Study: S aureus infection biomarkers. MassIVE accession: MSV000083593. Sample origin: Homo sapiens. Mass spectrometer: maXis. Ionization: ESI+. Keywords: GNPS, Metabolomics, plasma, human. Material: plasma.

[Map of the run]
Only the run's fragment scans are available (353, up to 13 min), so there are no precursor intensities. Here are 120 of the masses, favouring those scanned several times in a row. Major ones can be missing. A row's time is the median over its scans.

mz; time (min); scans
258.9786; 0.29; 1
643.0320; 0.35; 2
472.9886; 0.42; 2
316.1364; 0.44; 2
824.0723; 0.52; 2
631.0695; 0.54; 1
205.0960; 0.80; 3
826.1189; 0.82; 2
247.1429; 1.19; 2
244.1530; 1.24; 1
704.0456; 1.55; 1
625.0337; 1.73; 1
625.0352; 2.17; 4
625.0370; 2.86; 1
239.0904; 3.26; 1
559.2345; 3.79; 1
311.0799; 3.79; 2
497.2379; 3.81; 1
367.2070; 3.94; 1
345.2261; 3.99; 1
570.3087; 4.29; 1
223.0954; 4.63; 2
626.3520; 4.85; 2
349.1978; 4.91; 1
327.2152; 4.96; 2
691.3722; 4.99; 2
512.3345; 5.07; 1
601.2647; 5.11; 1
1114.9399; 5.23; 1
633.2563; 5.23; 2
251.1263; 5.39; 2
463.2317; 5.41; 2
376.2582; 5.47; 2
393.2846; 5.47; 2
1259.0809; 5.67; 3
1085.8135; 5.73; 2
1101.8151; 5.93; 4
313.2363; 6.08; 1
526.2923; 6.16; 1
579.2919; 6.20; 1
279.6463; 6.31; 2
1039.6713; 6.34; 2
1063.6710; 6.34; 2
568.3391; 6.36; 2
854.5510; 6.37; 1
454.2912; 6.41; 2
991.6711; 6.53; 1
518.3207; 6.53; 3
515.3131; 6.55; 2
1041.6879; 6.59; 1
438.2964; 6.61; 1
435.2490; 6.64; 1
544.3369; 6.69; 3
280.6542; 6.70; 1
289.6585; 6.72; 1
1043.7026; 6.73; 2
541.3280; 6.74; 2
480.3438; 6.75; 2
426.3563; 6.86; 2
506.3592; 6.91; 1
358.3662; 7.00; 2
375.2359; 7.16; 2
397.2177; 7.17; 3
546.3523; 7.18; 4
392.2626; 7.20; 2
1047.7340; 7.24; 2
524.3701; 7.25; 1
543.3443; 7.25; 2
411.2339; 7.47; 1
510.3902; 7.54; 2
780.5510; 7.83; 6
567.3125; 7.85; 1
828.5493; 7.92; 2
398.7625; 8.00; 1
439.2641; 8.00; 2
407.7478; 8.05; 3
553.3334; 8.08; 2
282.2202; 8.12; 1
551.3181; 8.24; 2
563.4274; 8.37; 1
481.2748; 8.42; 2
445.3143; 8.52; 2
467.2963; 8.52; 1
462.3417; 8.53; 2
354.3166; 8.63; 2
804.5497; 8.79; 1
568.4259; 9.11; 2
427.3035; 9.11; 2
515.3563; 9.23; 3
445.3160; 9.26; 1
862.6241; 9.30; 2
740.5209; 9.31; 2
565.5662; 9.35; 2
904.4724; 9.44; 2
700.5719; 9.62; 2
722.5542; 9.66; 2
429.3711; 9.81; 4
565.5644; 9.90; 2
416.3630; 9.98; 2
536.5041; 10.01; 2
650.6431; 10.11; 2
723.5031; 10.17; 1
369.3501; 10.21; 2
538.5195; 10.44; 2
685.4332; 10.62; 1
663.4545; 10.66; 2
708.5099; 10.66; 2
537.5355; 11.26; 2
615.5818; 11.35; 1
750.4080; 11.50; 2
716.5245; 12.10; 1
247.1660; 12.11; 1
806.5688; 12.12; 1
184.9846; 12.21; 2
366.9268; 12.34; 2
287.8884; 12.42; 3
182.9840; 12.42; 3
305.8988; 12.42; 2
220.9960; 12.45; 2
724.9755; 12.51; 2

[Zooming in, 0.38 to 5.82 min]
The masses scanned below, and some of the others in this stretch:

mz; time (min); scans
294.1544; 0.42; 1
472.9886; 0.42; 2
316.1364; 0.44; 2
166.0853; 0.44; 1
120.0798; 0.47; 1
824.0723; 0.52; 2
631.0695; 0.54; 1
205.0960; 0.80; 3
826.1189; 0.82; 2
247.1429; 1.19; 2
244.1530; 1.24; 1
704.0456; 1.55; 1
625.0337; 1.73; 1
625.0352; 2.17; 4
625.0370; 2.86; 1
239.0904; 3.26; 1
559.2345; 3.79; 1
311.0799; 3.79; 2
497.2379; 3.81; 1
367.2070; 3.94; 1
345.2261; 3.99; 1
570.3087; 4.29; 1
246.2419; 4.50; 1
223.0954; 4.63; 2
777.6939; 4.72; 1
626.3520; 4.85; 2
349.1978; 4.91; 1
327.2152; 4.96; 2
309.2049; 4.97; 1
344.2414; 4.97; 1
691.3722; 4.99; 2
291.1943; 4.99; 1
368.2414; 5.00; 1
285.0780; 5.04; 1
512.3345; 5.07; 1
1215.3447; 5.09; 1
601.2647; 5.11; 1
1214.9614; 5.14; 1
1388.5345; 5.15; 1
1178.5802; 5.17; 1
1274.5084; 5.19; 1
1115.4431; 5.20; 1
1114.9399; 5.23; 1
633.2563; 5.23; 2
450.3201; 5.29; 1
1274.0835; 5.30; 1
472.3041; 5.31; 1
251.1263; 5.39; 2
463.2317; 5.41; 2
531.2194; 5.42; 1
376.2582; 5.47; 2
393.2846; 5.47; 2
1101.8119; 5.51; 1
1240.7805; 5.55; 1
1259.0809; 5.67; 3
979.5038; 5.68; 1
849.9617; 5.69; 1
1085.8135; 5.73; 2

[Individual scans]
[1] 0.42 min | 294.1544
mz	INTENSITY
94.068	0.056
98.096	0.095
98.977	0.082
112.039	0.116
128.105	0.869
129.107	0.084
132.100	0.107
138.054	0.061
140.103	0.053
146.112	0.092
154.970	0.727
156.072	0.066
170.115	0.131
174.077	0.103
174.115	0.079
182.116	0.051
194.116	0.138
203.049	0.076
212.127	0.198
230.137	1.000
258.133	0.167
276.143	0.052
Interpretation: Likely formula C12H23NO7 ([M+H]+, ion C12H24NO7+). (p = 0.94).
Ranked candidates for C12H23NO7 [M+H]+: CC(C)CC(NC(C=O)C(O)C(O)C(O)CO)C(=O)O: 0.15; CCC(C)C(NC(C=O)C(O)C(O)C(O)CO)C(=O)O (in silico): 0.05; not listed: 0.80
Assigned peaks: 98.096: C6H12N+; 112.039: C5H6NO2+; 128.105: C7H14NO+; 132.100: C6H14NO2+; 138.054: C7H8NO2+; 182.116: C10H16NO2+; 194.116: C11H16NO2+; 212.127: C11H18NO3+; 230.137: C11H20NO4+; 258.133: C12H20NO5+; 276.143: C12H22NO6+

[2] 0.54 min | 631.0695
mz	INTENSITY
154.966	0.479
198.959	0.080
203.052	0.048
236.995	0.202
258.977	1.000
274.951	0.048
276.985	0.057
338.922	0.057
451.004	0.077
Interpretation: Likely inorganic or metal-containing ion. (p = 0.80)

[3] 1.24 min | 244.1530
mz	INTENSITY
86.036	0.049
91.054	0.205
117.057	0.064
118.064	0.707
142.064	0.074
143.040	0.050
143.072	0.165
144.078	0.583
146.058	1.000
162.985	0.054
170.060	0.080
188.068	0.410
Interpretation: Ion formula C12H22NO4+; adduct and structure open. (p = 0.94). Likely class: Fatty Acyls.
Assigned peaks: 91.054: C7H7+; 118.064: C8H8N+; 142.064: C10H8N+; 143.072: C10H9N+•

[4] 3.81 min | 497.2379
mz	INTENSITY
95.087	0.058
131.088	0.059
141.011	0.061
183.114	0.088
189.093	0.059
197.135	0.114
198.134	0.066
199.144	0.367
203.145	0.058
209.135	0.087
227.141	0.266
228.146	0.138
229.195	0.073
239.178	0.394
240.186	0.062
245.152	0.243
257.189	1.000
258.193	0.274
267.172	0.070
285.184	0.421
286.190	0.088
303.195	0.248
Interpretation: Likely formula C25H36O10 ([M+H]+, ion C25H37O10+). (p = 0.86).
Assigned peaks: 227.141: C16H19O+; 229.195: C17H25+; 239.178: C18H23+; 245.152: C16H21O2+; 257.189: C18H25O+; 267.172: C19H23O+; 285.184: C19H25O2+; 303.195: C19H27O3+

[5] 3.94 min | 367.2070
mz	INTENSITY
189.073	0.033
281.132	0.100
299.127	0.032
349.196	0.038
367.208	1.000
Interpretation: Tentative composition C18H32NaO6+.

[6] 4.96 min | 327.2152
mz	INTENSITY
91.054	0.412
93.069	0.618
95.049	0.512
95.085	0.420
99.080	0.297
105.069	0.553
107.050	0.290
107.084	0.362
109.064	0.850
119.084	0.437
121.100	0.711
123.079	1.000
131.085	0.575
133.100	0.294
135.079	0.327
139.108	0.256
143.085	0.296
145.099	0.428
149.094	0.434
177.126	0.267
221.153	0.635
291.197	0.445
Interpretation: Ion formula C18H31O5+; adduct and structure open. (p = 0.97).
Assigned peaks: 91.054: C7H7+; 93.069: C7H9+; 95.049: C6H7O+; 95.085: C7H11+; 99.080: C6H11O+; 105.069: C8H9+; 107.084: C8H11+; 109.064: C7H9O+; 119.084: C9H11+; 121.100: C9H13+; 123.079: C8H11O+; 131.085: C10H11+; 133.100: C10H13+; 135.079: C9H11O+; 143.085: C11H11+; 149.094: C10H13O+; 177.126: C12H17O+; 221.153: C14H21O2+

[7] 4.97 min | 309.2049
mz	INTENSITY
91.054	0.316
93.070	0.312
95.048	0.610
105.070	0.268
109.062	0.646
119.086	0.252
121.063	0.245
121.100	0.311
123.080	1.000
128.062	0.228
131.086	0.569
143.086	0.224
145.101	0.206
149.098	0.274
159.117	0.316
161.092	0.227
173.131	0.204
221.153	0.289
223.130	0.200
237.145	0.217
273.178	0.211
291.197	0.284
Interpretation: Ion formula C18H29O4+; adduct and structure open. (p = 1.00).
Assigned peaks: 91.054: C7H7+; 93.070: C7H9+; 95.048: C6H7O+; 119.086: C9H11+; 121.100: C9H13+; 123.080: C8H11O+; 128.062: C10H8+•; 131.086: C10H11+; 145.101: C11H13+; 159.117: C12H15+; 173.131: C13H17+; 221.153: C14H21O2+

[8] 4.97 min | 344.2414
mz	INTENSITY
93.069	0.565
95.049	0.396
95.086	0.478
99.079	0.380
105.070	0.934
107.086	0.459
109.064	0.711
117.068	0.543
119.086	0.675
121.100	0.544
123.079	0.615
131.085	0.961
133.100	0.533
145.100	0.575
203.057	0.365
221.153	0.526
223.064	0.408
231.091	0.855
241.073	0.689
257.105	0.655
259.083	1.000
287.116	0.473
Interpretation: Tentative composition C18H34NO5+.

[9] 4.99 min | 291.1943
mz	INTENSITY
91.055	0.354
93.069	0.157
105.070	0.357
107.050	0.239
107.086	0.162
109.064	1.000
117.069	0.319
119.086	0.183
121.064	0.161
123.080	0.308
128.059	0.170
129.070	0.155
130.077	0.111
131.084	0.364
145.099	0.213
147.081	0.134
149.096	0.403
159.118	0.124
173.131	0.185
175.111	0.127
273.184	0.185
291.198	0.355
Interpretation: Ion formula C18H27O3+; adduct and structure open. (p = 1.00).
Assigned peaks: 91.055: C7H7+; 93.069: C7H9+; 105.070: C8H9+; 109.064: C7H9O+; 117.069: C9H9+; 119.086: C9H11+; 121.064: C8H9O+; 123.080: C8H11O+; 129.070: C10H9+; 130.077: C10H10+•; 131.084: C10H11+; 145.099: C11H13+; 149.096: C10H13O+; 173.131: C13H17+; 175.111: C12H15O+; 273.184: C18H25O2+

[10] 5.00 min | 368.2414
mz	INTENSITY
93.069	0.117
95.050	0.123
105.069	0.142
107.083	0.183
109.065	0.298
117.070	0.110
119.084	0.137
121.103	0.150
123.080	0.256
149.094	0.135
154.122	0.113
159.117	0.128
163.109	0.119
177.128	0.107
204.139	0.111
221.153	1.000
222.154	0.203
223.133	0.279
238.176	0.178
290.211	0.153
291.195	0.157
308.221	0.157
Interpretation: Tentative composition C20H34NO5+. This ion alone may not settle the call. (p = 0.88).
Assigned peaks: 93.069: C7H9+; 105.069: C8H9+; 119.084: C9H11+; 123.080: C8H11O+; 154.122: C9H16NO+; 221.153: C14H21O2+; 290.211: C18H28NO2+; 291.195: C18H27O3+; 308.221: C18H30NO3+

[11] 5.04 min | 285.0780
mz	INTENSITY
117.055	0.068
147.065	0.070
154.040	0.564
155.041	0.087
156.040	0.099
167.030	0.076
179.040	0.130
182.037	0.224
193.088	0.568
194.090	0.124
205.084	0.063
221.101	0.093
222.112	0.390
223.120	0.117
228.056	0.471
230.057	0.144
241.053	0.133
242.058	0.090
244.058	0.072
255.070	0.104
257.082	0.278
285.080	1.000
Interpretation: Losses from the precursor: CO to 257.082. Low-mass fragments fit 117.055 C5H9O3+.

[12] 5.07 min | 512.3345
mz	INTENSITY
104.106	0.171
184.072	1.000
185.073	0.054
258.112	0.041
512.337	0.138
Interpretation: Tentatively the lipid LPC 16:0;O (C24H50NO8P, [M+H]+). (p = 0.99).
Assigned peaks: 104.106: C5H14NO+; 184.072: C5H15NO4P+; 512.337: C24H51NO8P+ (precursor)

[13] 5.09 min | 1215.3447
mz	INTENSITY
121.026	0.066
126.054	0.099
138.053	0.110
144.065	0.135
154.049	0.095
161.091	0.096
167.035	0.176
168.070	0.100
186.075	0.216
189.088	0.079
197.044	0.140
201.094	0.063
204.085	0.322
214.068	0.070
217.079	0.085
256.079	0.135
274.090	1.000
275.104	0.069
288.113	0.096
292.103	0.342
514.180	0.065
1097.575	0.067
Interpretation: Low-mass fragments fit 161.091 C6H13N2O3+, 154.049 C7H8NO3+, 144.065 C6H10NO3+.

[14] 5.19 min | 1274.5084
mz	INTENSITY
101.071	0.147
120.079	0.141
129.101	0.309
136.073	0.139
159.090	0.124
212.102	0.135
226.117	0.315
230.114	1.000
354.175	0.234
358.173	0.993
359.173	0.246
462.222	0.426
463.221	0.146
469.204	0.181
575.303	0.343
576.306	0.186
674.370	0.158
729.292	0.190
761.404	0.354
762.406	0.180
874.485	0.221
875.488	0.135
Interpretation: Low-mass fragments fit 159.090 C10H11N2+, 120.079 C8H10N+, 101.071 C4H9N2O+.

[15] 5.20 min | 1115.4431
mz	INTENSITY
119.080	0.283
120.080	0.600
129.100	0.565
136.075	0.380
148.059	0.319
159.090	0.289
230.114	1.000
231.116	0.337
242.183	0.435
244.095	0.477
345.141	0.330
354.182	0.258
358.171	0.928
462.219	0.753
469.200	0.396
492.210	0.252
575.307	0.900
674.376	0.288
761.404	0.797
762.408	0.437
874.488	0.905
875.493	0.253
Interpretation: Low-mass fragments fit 159.090 C10H11N2+, 120.080 C8H10N+, 119.080 C4H11N2O2+. Often a marker: 159.090 (tryptophan immonium), 120.080 (phenylalanine immonium); isomers are possible.

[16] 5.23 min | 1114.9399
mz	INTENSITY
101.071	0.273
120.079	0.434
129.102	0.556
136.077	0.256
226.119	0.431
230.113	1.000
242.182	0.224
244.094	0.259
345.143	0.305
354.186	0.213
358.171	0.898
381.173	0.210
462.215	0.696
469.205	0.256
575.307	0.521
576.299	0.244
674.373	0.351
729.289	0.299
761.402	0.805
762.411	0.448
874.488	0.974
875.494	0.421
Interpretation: Low-mass fragments fit 129.102 C6H13N2O+, 120.079 C8H10N+, 101.071 C4H9N2O+. Often a marker: 120.079 (phenylalanine immonium); isomers are possible.

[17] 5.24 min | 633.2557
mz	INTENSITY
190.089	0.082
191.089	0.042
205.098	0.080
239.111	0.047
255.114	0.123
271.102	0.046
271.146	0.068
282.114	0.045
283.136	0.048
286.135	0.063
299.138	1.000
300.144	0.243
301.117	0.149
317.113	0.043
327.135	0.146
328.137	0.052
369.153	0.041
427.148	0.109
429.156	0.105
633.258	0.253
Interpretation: Tentative composition C33H37N4O9+. (p = 0.66).
Assigned peaks: 271.146: C21H19+; 283.136: C11H23O8+; 299.138: C17H19N2O3+; 301.117: C16H17N2O4+; 317.113: C16H17N2O5+; 327.135: C23H19O2+; 427.148: C22H23N2O7+; 633.258: C33H37N4O9+ (precursor)

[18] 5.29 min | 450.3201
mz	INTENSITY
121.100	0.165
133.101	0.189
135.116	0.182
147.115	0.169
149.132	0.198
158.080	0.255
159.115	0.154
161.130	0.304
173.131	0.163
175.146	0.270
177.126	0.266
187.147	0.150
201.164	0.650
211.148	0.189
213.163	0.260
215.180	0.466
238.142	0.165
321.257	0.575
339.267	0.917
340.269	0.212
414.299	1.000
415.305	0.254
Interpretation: Likely Glycoursodeoxycholic acid, CC(CCC(=O)NCC(=O)O)C1CCC2C3C(O)CC4CC(O)CCC4(C)C3CCC12C (C26H43NO5, [M+H]+). (p = 0.83). Likely class: Steroids and steroid derivatives.
Ranked candidates for C26H43NO5 [M+H]+: Glycoursodeoxycholic acid, CC(CCC(=O)NCC(=O)O)C1CCC2C3C(O)CC4CC(O)CCC4(C)C3CCC12C: 0.83; glycodeoxycholic acid, CC(CCC(=O)NCC(=O)O)C1CCC2C3CCC4CC(O)CCC4(C)C3CC(O)C12C: 0.03; not listed: 0.14
Assigned peaks: 121.100: C9H13+; 133.101: C10H13+; 135.116: C10H15+; 149.132: C11H17+; 158.080: C7H12NO3+ (*C(C)CCC(=O)NCC(=O)O); 173.131: C13H17+; 175.146: C13H19+; 177.126: C12H17O+; 187.147: C14H19+; 201.164: C15H21+; 211.148: C16H19+; 213.163: C16H21+; 238.142: C13H20NO3+; 321.257: C24H33+; 339.267: C24H35O+; 414.299: C26H40NO3+

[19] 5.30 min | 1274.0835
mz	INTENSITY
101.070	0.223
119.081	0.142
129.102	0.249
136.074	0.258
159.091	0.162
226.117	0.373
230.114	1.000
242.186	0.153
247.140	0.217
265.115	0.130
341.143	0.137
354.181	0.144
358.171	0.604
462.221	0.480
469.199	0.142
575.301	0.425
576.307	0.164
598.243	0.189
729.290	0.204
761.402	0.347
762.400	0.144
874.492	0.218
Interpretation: Low-mass fragments fit 129.102 C6H13N2O+, 101.070 C4H9N2O+.

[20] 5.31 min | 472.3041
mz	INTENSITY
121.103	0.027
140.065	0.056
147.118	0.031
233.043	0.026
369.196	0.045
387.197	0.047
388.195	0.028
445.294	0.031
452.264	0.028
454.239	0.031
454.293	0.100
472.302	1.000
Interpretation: Appears at about the same time as scan 18, and the two masses fit one molecule, C26H43NO5, as [M+H]+ there and [M+Na]+ here. That would make the ion C26H43NNaO5+.

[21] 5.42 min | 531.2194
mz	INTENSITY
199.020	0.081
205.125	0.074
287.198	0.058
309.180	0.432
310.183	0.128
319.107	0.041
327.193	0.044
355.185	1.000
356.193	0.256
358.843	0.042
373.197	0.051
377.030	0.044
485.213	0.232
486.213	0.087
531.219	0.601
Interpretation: Likely formula C26H36O10 ([M+Na]+, ion C26H36NaO10+). (p = 0.89).
Assigned peaks: 199.020: C6H8NaO6+; 287.198: C19H27O2+; 309.180: C19H26NaO2+; 355.185: C20H28NaO4+; 356.193: C20H29NaO4+•; 485.213: C25H34NaO8+; 531.219: C26H36NaO10+ (precursor)

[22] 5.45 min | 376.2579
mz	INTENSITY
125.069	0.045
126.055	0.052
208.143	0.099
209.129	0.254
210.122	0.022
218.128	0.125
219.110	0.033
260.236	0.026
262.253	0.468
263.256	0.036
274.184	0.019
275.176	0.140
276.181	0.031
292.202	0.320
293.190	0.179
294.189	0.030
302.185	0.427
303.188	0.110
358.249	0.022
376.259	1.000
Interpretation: [M+H]+ of C21H33N3O3; best candidate, uncertain: CC(C)(C)C(=O)Nc1cc(NC(=O)C(C)(C)C)cc(NC(=O)C(C)(C)C)c1. (p = 0.67). Likely class: Benzene and substituted derivatives.
Ranked candidates for C21H33N3O3 [M+H]+: CC(C)(C)C(=O)Nc1cc(NC(=O)C(C)(C)C)cc(NC(=O)C(C)(C)C)c1: 0.67; not listed: 0.33
Assigned peaks: 126.055: C6H8NO2+; 208.143: C11H18N3O+; 210.122: C10H16N3O2+; 218.128: C12H16N3O+; 219.110: C12H15N2O2+; 260.236: C18H30N+; 262.253: C18H32N+; 302.185: C17H24N3O2+; 376.259: C21H34N3O3+ (precursor)

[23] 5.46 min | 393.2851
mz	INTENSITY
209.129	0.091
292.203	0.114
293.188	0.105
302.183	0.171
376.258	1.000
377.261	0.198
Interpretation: Appears at about the same time as scan 22, and the two masses fit one molecule, C21H33N3O3, as [M+H]+ there and [M+NH4]+ here. [M+NH4]+ of C21H33N3O3; best candidate, uncertain: CC(C)(C)C(=O)Nc1cc(NC(=O)C(C)(C)C)cc(NC(=O)C(C)(C)C)c1. (p = 0.67). Likely class: Benzene and substituted derivatives.
Ranked candidates for C21H33N3O3 [M+NH4]+: CC(C)(C)C(=O)Nc1cc(NC(=O)C(C)(C)C)cc(NC(=O)C(C)(C)C)c1: 0.67; N-[3,5-bis(2-methylbutanoylamino)phenyl]-2-methylbutanamide, CCC(C)C(=O)Nc1cc(NC(=O)C(C)CC)cc(NC(=O)C(C)CC)c1: 0.05; not listed: 0.28
Assigned peaks: 292.203: C18H28O3+•; 293.188: C19H23N3+•; 376.258: C21H34N3O3+

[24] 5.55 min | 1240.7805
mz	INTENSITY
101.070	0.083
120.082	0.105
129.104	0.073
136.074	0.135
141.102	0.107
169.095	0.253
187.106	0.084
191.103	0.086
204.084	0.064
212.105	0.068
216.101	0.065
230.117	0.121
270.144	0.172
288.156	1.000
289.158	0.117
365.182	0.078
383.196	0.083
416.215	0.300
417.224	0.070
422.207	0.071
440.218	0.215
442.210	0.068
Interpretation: Low-mass fragments fit 141.102 C7H13N2O+, 101.070 C4H9N2O+.

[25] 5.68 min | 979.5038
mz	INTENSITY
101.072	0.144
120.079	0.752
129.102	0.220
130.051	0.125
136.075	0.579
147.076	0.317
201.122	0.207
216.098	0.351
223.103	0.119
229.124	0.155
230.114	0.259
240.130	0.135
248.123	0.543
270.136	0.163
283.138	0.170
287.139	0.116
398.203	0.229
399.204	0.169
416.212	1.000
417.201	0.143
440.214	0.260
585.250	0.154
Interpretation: Low-mass fragments fit 136.075 C8H10NO+, 120.079 C8H10N+. Often a marker: 136.075 (tyrosine immonium), 120.079 (phenylalanine immonium); isomers are possible.

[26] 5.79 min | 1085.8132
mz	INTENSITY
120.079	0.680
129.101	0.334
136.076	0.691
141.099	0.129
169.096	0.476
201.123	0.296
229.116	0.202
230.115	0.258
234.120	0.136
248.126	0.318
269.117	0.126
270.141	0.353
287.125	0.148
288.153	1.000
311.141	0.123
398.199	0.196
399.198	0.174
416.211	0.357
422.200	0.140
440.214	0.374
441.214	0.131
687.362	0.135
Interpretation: Low-mass fragments fit 120.079 C8H10N+. Often a marker: 120.079 (phenylalanine immonium); isomers are possible.

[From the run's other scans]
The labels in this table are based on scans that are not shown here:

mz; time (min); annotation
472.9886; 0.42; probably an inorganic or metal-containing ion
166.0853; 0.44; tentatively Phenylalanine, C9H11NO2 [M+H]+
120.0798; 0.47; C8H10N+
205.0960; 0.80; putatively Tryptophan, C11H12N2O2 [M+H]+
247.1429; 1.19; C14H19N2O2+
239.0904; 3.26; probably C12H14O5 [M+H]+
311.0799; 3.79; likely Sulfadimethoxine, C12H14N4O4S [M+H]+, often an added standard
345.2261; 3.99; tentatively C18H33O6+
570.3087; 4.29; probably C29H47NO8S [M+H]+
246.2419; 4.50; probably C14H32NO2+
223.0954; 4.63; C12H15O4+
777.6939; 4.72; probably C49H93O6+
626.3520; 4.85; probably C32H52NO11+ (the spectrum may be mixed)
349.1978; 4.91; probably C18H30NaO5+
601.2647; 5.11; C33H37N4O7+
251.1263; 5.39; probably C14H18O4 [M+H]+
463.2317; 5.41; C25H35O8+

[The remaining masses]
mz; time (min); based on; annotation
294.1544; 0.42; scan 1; probably C12H23NO7 [M+H]+
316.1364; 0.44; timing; probably [M+Na]+ of the molecule that gives 294.1544 (C12H23NO7)
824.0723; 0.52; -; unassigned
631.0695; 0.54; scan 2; probably an inorganic or metal-containing ion
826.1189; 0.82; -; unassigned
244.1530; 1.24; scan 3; C12H22NO4+
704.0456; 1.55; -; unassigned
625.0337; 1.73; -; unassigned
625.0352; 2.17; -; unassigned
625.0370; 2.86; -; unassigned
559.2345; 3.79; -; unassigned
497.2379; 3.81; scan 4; probably C25H36O10 [M+H]+
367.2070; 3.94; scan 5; tentatively C18H32NaO6+
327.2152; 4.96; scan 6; C18H31O5+
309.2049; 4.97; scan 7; C18H29O4+
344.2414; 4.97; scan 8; tentatively C18H34NO5+
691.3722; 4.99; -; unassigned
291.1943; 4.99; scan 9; C18H27O3+
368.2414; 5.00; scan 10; tentatively C20H34NO5+
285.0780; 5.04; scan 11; unassigned
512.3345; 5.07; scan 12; tentatively LPC 16:0;O, C24H50NO8P [M+H]+
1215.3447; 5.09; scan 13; unassigned
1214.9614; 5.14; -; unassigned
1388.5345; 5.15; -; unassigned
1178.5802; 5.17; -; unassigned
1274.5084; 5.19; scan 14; unassigned
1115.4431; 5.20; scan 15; unassigned
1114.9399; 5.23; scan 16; unassigned
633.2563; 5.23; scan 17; tentatively C33H37N4O9+
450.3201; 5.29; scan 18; likely Glycoursodeoxycholic acid, C26H43NO5 [M+H]+
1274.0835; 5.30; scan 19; unassigned
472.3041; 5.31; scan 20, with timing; probably [M+Na]+ of the molecule that gives 450.3201 (likely Glycoursodeoxycholic acid)
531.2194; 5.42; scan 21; probably C26H36O10 [M+Na]+
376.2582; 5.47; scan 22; tentatively CC(C)(C)C(=O)Nc1cc(NC(=O)C(C)(C)C)cc(NC(=O)C(C)(C)C)c1, C21H33N3O3 [M+H]+, usually a lab contaminant
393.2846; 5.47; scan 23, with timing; probably [M+NH4]+ of the molecule that gives 376.2582 (C21H33N3O3), usually a lab contaminant
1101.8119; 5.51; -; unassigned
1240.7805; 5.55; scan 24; unassigned
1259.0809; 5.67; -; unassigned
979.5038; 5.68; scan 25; unassigned
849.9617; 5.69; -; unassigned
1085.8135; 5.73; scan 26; unassigned

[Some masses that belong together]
- At 0.42 min, 2 masses probably come from one molecule, C12H23NO7: 294.1544 [M+H]+ and 316.1364 [M+Na]+.
- At 5.29 min, 2 masses probably come from one molecule, likely Glycoursodeoxycholic acid (C26H43NO5): 450.3201 [M+H]+ and 472.3041 [M+Na]+.
- At 5.47 min, 2 masses probably come from one molecule, tentatively CC(C)(C)C(=O)Nc1cc(NC(=O)C(C)(C)C)cc(NC(=O)C(C)(C)C)c1 (C21H33N3O3), usually a lab contaminant: 376.2582 [M+H]+ and 393.2846 [M+NH4]+.